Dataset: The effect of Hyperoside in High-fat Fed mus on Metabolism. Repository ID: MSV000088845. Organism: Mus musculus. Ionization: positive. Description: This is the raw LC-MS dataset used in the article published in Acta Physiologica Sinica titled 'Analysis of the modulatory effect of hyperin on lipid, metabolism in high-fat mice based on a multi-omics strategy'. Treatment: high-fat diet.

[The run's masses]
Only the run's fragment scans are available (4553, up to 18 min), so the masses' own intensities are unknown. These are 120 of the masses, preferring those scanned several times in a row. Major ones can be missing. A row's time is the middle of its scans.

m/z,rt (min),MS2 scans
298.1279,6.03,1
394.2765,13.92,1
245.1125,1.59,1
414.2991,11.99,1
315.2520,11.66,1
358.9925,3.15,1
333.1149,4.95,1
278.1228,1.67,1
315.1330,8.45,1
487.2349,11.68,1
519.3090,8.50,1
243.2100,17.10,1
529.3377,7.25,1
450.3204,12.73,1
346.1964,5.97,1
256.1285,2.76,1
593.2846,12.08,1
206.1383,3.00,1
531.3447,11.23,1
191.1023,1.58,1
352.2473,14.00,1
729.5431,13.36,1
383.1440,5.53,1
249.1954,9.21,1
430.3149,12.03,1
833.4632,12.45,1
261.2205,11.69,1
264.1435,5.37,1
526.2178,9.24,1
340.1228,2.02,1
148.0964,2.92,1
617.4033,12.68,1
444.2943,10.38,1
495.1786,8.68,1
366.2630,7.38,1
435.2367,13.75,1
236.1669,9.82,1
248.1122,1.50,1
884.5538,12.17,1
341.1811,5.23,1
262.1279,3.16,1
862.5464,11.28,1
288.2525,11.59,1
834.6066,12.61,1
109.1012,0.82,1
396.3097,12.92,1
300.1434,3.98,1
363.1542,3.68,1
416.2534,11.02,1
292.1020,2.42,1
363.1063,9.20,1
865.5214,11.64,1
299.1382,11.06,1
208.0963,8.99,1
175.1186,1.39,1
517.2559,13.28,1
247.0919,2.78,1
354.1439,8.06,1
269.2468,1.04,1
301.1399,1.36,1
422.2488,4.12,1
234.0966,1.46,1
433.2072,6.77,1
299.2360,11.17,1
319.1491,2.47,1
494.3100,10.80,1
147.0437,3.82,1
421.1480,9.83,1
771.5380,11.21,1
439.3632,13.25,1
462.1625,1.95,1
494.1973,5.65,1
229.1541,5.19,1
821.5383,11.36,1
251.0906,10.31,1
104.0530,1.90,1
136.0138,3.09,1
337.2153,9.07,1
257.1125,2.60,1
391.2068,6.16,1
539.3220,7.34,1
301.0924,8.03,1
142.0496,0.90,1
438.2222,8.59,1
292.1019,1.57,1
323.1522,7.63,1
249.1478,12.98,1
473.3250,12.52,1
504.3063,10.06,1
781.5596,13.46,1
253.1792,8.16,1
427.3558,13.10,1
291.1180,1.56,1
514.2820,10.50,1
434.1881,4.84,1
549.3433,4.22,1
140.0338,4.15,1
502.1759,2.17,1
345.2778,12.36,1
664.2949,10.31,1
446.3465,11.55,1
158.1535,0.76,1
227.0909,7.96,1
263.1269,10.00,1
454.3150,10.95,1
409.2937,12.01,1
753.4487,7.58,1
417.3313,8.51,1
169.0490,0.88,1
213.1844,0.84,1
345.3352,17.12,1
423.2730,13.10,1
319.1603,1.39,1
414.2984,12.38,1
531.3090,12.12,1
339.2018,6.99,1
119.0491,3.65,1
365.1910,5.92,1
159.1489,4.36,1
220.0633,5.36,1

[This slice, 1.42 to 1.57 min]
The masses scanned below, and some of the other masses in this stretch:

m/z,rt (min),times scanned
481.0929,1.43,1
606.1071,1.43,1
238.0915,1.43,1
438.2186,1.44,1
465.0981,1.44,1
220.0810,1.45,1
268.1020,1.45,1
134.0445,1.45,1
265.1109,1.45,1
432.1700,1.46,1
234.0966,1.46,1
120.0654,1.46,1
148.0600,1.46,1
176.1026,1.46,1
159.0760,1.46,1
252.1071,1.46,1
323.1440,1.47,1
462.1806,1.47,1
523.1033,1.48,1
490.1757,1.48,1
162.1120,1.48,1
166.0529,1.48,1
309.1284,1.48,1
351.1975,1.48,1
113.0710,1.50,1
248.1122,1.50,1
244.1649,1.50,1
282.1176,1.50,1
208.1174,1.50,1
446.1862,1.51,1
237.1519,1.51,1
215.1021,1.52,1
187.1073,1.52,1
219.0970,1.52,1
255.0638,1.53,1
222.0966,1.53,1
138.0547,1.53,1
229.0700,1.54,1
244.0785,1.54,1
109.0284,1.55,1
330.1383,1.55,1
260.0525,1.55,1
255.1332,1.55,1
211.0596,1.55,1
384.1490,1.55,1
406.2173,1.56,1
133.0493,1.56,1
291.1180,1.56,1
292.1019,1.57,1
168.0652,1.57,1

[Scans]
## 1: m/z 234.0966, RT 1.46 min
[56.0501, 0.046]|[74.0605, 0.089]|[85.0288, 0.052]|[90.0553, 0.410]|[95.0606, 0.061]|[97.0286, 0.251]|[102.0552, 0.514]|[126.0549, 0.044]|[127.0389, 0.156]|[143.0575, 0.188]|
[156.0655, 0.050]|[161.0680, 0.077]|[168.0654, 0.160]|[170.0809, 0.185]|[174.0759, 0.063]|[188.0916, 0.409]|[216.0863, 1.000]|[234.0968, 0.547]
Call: Fragments: 216.0863 C9H14NO5+, 102.0552 C4H8NO2+. Composition C9H16NO6+; not identified further. (p = 1.00) Class: Carboxylic acids and derivatives.

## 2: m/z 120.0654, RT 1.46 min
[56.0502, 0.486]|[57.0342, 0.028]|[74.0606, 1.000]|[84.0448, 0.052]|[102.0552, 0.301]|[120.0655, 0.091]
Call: Fragment formulas: 102.0552 C4H8NO2+, 84.0448 C4H6NO+, 74.0606 C3H8NO+, 56.0502 C3H6N+. Composition C4H10NO3+; not identified further. (p = 1.00) Class: Carboxylic acids and derivatives.

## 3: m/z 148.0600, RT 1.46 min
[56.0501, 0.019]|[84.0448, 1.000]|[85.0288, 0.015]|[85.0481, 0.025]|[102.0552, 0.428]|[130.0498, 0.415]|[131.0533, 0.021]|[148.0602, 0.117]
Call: Assigned ions: 130.0498 C5H8NO3+, 102.0552 C4H8NO2+, 84.0448 C4H6NO+, 56.0501 C3H6N+. Level 2: glutamic acid | C5H9NO4 | [M+H]+ | NC(CCC(=O)O)C(=O)O. (Carboxylic acids and derivatives)

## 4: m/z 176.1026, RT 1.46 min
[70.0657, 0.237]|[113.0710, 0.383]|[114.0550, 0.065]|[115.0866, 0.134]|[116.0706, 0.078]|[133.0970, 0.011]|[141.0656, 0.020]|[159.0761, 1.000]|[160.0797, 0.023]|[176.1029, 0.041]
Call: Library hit: Citrulline; C6H13N3O3; [M+H]+; NC(=O)NCCCC(N)C(=O)O. Belongs to Organic acids and derivatives > Carboxylic acids and derivatives.

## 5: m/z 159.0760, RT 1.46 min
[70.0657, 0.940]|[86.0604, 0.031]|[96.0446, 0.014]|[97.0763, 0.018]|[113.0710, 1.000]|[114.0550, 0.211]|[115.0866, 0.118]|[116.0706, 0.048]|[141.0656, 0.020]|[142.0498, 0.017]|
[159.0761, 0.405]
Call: Appears at about the same time as scan 4, and the two masses fit one molecule, C6H13N3O3, as [M+H]+ there and [M+H-NH3]+ here. The ion is then C6H11N2O3+.
Structure candidates for C6H10N2O3 [M+H]+, most likely first: 0.09 NC(CCCN=C=O)C(=O)O (in silico); 0.07 2-oxo-1,3-diazepane-4-carboxylic acid, O=C1NCCCC(C(=O)O)N1; 0.84 none of these

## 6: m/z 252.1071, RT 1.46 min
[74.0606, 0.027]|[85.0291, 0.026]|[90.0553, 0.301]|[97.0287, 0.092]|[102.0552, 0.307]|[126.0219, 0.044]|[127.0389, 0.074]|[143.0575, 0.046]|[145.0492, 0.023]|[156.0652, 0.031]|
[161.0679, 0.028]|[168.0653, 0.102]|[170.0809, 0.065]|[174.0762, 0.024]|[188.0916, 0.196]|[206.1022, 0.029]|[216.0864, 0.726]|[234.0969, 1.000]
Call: Peaks explained: 234.0969 C9H16NO6+, 216.0864 C9H14NO5+, 188.0916 C8H14NO4+, 168.0653 C8H10NO3+, 102.0552 C4H8NO2+, 90.0553 C3H8NO2+. Likely formula C9H17NO7 ([M+H]+, ion C9H18NO7+). (p = 0.99). Class: Carboxylic acids and derivatives.
Structure candidates for C9H17NO7 [M+H]+, most likely first: 0.21 N-(1-Deoxy-1-fructosyl)alanine, CC(NCC1(O)OC(CO)C(O)C1O)C(=O)O; 0.16 N-(1-deoxy-fructopyranos-1-yl)-alanine betaine, CC(NCC1(O)OCC(O)C(O)C1O)C(=O)O; 0.14 CC(NC(C=O)C(O)C(O)C(O)CO)C(=O)O; 0.04 CC(NCC(=O)C(O)C(O)C(O)CO)C(=O)O; 0.45 none of these

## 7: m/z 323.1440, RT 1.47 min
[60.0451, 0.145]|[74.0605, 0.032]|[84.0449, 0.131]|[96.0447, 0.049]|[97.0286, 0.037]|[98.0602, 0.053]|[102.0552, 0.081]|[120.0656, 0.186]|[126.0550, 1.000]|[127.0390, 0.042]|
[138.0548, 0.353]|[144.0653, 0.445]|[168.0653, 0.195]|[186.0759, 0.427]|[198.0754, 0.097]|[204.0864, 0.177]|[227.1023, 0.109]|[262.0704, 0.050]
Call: Assigned product ions: 186.0759 C8H12NO4+, 144.0653 C6H10NO3+, 126.0550 C6H8NO2+. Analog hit: (NAG)(MUR)-None | CC(=O)NC1C(OC2C(CO)OC(O)C(N)C2OC(C)C(=O)O)OC(CO)C(O)C1O | [M+H]+ | delta -132.0423 | -C5H8O4. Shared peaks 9, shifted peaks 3. So [M+H]+ of C12H22N2O8. Treat the relationship as a lead only.

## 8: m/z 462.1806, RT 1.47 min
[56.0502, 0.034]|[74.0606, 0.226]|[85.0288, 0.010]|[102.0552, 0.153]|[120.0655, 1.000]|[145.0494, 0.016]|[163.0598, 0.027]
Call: Low-mass fragments fit 120.0655 C4H10NO3+, 102.0552 C4H8NO2+. Tentative formulas, best first: C16H32NO14+, score 0.69.

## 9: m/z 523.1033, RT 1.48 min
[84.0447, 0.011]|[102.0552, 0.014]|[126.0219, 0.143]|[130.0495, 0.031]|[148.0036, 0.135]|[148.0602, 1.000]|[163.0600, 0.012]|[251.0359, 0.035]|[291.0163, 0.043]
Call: Low-mass fragments fit 148.0602 C5H10NO4+. Tentative formulas, best first: C26H20N4NaO5S+, score 0.16.

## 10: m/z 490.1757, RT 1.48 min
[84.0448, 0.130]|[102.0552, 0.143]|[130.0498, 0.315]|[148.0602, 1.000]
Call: Reads as magnesium adduct ion (MgC17H30N4O11+). (p = 0.56)

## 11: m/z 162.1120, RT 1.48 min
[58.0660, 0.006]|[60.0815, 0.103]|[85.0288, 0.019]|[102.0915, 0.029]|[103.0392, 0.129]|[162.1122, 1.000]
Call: Fragments: 103.0392 C4H7O3+, 60.0815 C3H10N+. Composition C7H16NO3+; not identified further. (p = 1.00)

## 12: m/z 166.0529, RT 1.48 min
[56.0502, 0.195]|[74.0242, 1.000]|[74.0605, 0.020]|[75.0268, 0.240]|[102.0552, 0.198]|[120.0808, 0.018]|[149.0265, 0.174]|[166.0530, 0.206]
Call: Mass differences fit NH3 to 149.0265. Assigned ions: 102.0552 C4H8NO2+, 74.0242 C2H4NO2+, 56.0502 C3H6N+. [M+H]+ of C5H11NO3S, probably Methionine sulfoxide, C[S+]([O-])CCC(N)C(=O)O. (p = 0.86). Class: Carboxylic acids and derivatives.
Structure candidates for C5H11NO3S [M+H]+, most likely first: 0.86 Methionine sulfoxide, C[S+]([O-])CCC(N)C(=O)O; 0.14 none of these

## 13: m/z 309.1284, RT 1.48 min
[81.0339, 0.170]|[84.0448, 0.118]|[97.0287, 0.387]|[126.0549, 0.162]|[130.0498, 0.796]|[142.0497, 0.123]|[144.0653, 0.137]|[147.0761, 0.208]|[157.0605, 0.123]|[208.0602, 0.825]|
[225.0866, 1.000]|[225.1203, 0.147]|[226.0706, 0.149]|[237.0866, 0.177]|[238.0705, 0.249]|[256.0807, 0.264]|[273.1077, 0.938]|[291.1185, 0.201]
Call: Peaks explained: 273.1077 C11H17N2O6+, 256.0807 C11H14NO6+, 225.0866 C10H13N2O4+, 208.0602 C10H10NO4+, 130.0498 C5H8NO3+, 97.0287 C5H5O2+. Likely formula C11H20N2O8 ([M+H]+, ion C11H21N2O8+). (p = 0.99). Class: Carboxylic acids and derivatives.
Structure candidates for C11H20N2O8 [M+H]+, most likely first: 0.45 NC(=O)CCC(NCC(=O)C(O)C(O)C(O)CO)C(=O)O; 0.03 NC(=O)CCC(NC(C=O)C(O)C(O)C(O)CO)C(=O)O (in silico); 0.52 none of these

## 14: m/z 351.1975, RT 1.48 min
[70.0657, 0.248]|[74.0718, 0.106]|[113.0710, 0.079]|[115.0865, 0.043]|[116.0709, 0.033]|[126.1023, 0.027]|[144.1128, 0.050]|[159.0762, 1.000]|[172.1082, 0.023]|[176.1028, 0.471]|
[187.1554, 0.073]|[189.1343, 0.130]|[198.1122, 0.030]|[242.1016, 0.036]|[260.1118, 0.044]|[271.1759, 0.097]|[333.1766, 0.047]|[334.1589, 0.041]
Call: Appears at about the same time as scan 4, and the two masses fit one molecule, C6H13N3O3, as [M+H]+ there and [2M+H]+ here. That would make the ion C12H27N6O6+.

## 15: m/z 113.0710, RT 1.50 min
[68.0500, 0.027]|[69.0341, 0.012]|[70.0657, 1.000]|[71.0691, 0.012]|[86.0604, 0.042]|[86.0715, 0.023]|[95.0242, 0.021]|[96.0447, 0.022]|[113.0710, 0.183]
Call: Fragments: 86.0604 C4H8NO+, 70.0657 C4H8N+. Composition C5H9N2O+; not identified further. May be an in-source fragment. (p = 1.00)

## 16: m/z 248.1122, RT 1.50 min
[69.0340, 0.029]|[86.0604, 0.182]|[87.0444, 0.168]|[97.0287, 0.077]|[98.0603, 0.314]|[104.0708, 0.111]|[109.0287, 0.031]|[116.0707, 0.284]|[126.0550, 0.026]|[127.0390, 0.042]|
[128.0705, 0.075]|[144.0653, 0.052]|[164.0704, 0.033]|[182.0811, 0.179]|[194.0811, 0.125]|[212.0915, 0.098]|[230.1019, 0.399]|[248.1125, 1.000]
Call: Assigned product ions: 230.1019 C10H16NO5+, 98.0603 C5H8NO+. Composition C10H18NO6+; not identified further. (p = 1.00) Class: Carboxylic acids and derivatives.

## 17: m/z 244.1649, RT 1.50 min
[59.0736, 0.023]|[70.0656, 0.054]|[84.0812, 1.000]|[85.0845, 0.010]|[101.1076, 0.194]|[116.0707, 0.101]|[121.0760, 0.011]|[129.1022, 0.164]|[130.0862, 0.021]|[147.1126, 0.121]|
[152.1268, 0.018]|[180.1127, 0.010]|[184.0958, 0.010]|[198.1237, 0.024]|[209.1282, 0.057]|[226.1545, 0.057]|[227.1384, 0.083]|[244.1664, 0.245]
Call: Fragments: 101.1076 C5H13N2+, 84.0812 C5H10N+. Level 3: C11H21N3O3 | [M+H]+ | Lysylproline or isomer | NCCCCC(N)C(=O)N1CCCC1C(=O)O. (Carboxylic acids and derivatives)

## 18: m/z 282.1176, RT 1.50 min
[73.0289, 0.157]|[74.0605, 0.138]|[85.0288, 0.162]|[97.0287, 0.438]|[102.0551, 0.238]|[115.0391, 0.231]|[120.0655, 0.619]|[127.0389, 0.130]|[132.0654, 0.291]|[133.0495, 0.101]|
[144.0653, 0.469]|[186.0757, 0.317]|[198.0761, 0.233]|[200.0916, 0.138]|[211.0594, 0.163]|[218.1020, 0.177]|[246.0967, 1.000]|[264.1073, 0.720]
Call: Assigned ions: 264.1073 C10H18NO7+, 246.0967 C10H16NO6+, 144.0653 C6H10NO3+, 120.0655 C4H10NO3+. Likely formula C10H19NO8 ([M+H]+, ion C10H20NO8+). (p = 0.98).
Structure candidates for C10H19NO8 [M+H]+, most likely first: 0.09 CC(O)C(NCC1(O)OCC(O)C(O)C1O)C(=O)O; 0.06 CC(O)C(NCC(=O)C(O)C(O)C(O)CO)C(=O)O; 0.06 CC(O)C(NC(C=O)C(O)C(O)C(O)CO)C(=O)O (in silico); 0.04 N-(1-Deoxy-1-fructosyl)threonine, CC(O)C(NCC1(O)OC(CO)C(O)C1O)C(=O)O; 0.75 none of these

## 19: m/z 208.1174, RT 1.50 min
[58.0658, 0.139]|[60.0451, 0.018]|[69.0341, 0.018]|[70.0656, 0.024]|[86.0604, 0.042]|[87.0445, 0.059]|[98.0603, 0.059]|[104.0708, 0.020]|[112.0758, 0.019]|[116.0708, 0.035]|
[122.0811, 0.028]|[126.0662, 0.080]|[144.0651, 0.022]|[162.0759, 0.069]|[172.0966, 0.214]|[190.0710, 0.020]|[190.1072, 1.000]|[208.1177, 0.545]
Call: Assigned ions: 190.1072 C8H16NO4+, 172.0966 C8H14NO3+, 162.0759 C6H12NO4+, 98.0603 C5H8NO+, 87.0445 C4H7O2+, 58.0658 C3H8N+. Likely formula C8H17NO5 ([M+H]+, ion C8H18NO5+). (p = 0.95) Class: Organooxygen compounds.

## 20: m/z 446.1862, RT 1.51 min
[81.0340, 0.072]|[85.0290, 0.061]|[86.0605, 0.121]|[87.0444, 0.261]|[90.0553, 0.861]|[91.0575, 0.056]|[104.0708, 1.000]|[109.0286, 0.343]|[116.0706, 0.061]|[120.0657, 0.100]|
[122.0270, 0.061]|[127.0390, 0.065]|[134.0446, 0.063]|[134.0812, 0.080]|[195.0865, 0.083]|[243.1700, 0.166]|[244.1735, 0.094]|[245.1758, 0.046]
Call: Assigned product ions: 195.0865 C7H15O6+, 109.0286 C6H5O2+, 87.0444 C4H7O2+, 81.0340 C5H5O+. Tentative composition C16H32NO13+. (p = 0.56)

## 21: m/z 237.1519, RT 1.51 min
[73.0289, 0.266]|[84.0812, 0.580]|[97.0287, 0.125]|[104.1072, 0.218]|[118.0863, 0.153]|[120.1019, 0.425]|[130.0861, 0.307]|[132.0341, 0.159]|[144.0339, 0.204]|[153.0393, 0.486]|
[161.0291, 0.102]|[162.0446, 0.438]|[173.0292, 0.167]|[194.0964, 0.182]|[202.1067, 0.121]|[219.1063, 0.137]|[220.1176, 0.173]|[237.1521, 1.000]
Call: Unassigned.

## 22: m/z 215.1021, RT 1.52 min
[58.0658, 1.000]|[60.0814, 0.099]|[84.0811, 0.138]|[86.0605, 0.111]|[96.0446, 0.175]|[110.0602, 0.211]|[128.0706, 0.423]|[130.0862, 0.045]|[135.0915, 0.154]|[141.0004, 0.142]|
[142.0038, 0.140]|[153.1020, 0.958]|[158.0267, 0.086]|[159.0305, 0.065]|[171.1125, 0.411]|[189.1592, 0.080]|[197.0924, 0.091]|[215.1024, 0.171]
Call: Mass differences fit CO2 to 171.1125, C5H7NO3 to 86.0605. Peaks explained: 153.1020 C8H13N2O+, 58.0658 C3H8N+. Tentative composition C9H15N2O4+. (p = 0.73)

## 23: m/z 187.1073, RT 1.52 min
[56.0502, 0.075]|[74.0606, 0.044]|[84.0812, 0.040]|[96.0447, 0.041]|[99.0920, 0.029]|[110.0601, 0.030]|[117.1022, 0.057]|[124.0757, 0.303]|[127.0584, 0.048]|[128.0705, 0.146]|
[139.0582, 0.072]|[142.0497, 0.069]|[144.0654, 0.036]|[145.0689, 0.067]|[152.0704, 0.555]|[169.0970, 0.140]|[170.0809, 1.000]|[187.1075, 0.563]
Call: Peaks explained: 170.0809 C8H12NO3+, 152.0704 C8H10NO2+, 128.0705 C6H10NO2+, 124.0757 C7H10NO+. Likely formula C8H14N2O3 ([M+H]+, ion C8H15N2O3+). (p = 0.82)

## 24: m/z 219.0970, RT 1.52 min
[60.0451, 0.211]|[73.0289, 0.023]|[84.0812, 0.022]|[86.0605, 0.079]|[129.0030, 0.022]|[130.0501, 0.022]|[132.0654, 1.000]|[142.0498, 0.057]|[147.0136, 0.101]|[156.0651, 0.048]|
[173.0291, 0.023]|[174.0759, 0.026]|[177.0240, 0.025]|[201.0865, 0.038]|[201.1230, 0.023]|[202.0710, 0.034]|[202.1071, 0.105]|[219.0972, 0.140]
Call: Assigned ions: 142.0498 C6H8NO3+, 132.0654 C5H10NO3+, 86.0605 C4H8NO+, 60.0451 C2H6NO+. Likely formula C8H14N2O5 ([M+H]+, ion C8H15N2O5+). (p = 0.98). Class: Carboxylic acids and derivatives.
Structure candidates for C8H14N2O5 [M+H]+, most likely first: 0.34 Serinyl-Hydroxyproline, NC(CO)C(=O)N1CC(O)CC1C(=O)O; 0.66 none of these

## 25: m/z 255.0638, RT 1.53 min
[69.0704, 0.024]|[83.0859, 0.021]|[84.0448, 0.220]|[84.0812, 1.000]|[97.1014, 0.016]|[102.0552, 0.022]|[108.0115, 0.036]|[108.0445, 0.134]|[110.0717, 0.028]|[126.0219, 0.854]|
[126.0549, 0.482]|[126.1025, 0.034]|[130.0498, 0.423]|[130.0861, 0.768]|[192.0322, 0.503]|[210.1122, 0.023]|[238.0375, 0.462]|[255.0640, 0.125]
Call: Mass differences fit NH3 to 238.0375, C5H7NO3 to 126.0219. Fragment formulas: 130.0861 C6H12NO2+, 126.0219 C2H8NO3S+, 84.0812 C5H10N+. [M+H]+ of C7H14N2O6S, probably Glutaurine, NC(CCC(=O)NCCS(=O)(=O)O)C(=O)O. (p = 0.83). Class: Carboxylic acids and derivatives.
Structure candidates for C7H14N2O6S [M+H]+, most likely first: 0.83 Glutaurine, NC(CCC(=O)NCCS(=O)(=O)O)C(=O)O; 0.17 none of these

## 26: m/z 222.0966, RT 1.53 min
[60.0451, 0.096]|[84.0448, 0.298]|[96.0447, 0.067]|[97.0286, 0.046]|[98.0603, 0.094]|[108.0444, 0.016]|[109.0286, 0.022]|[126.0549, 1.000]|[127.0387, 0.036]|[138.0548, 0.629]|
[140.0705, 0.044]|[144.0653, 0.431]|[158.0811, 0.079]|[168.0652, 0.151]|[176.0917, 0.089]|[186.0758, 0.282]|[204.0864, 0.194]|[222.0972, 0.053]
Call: Peaks explained: 144.0653 C6H10NO3+, 138.0548 C7H8NO2+, 126.0549 C6H8NO2+. Neutral formula C8H15NO6 ([M+H]+); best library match N-acetylglucosamine, SMILES CC(O)=NC1C(O)OC(CO)C(O)C1O. The spectrum does not separate it from N-Acetyl-D-Mannosamine (CC(O)=NC(C=O)C(O)C(O)C(O)CO). Belongs to Organic oxygen compounds / Organooxygen compounds.

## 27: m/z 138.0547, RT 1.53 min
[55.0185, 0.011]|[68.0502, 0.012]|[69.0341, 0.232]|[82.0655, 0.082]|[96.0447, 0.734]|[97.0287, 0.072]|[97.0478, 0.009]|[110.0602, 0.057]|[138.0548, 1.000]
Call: Fragment formulas: 96.0447 C5H6NO+, 69.0341 C4H5O+. Composition C7H8NO2+; not identified further. (p = 1.00)

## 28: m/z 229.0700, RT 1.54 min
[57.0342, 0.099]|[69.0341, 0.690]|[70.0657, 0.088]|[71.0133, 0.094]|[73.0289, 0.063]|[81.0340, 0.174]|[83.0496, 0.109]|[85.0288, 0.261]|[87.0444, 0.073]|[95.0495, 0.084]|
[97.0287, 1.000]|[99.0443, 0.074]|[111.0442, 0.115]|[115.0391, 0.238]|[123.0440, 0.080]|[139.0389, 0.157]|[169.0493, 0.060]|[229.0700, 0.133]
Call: Assigned ions: 115.0391 C5H7O3+, 97.0287 C5H5O2+, 85.0288 C4H5O2+, 69.0341 C4H5O+. Composition C10H13O6+; not identified further. (p = 0.99)

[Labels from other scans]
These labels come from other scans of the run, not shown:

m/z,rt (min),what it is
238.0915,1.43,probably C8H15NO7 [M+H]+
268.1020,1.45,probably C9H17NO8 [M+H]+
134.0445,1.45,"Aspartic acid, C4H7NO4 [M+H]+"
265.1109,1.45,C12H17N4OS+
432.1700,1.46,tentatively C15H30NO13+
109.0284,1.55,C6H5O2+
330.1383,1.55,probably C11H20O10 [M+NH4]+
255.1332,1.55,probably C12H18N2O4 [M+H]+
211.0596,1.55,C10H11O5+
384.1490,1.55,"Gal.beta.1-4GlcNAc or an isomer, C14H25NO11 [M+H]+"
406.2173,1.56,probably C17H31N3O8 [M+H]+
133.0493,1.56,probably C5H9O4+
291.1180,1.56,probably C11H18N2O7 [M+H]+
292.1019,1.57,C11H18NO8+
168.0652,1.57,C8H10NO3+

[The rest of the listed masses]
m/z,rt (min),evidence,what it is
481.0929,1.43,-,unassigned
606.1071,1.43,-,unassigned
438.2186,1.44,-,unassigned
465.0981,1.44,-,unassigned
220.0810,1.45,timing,probably [M+H-H2O]+ of the molecule that gives 238.0915 (C8H15NO7)
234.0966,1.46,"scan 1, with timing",probably [M+H-H2O]+ of the molecule that gives 252.1071 (C9H17NO7)
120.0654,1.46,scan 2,C4H10NO3+
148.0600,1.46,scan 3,"putatively glutamic acid, C5H9NO4 [M+H]+"
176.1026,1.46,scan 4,"putatively Citrulline, C6H13N3O3 [M+H]+"
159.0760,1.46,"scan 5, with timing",probably [M+H-NH3]+ of the molecule that gives 176.1026 (putatively Citrulline)
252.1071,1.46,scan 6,probably C9H17NO7 [M+H]+
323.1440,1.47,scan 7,probably C12H22N2O8 [M+H]+
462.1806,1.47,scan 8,unassigned
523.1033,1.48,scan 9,unassigned
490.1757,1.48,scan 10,probably a magnesium adduct ion
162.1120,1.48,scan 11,C7H16NO3+
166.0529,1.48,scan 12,"likely Methionine sulfoxide, C5H11NO3S [M+H]+"
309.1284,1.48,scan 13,probably C11H20N2O8 [M+H]+
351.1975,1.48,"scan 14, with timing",probably [2M+H]+ of the molecule that gives 176.1026 (putatively Citrulline)
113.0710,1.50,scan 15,C5H9N2O+
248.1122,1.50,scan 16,C10H18NO6+
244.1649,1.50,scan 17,"tentatively Lysylproline or an isomer, C11H21N3O3 [M+H]+"
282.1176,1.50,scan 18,probably C10H19NO8 [M+H]+
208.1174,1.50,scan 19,probably C8H17NO5 [M+H]+
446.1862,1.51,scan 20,tentatively C16H32NO13+
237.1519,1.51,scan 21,unassigned
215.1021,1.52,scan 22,tentatively C9H15N2O4+
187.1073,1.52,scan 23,probably C8H14N2O3 [M+H]+
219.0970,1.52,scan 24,probably C8H14N2O5 [M+H]+
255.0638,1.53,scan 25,"likely Glutaurine, C7H14N2O6S [M+H]+"
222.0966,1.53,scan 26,"putatively N-acetylglucosamine or an isomer, C8H15NO6 [M+H]+"
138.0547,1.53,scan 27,C7H8NO2+
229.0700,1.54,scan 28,C10H13O6+
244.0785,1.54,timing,probably [M+Na]+ of the molecule that gives 222.0966 (putatively N-acetylglucosamine or an isomer)
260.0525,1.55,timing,probably [M+K]+ of the molecule that gives 222.0966 (putatively N-acetylglucosamine or an isomer)

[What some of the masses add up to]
- At 1.43 min, 2 masses probably come from one molecule, C8H15NO7: 238.0915 [M+H]+ and 220.0810 [M+H-H2O]+.
- At 1.46 min, 3 masses probably come from one molecule, putatively Citrulline (C6H13N3O3): 176.1026 [M+H]+, 351.1975 [2M+H]+ and 159.0760 [M+H-NH3]+.
- At 1.46 min, 2 masses probably come from one molecule, C9H17NO7: 252.1071 [M+H]+ and 234.0966 [M+H-H2O]+.
- At 1.53 min, 3 masses probably come from one molecule, putatively N-acetylglucosamine or an isomer (C8H15NO6): 222.0966 [M+H]+, 244.0785 [M+Na]+ and 260.0525 [M+K]+.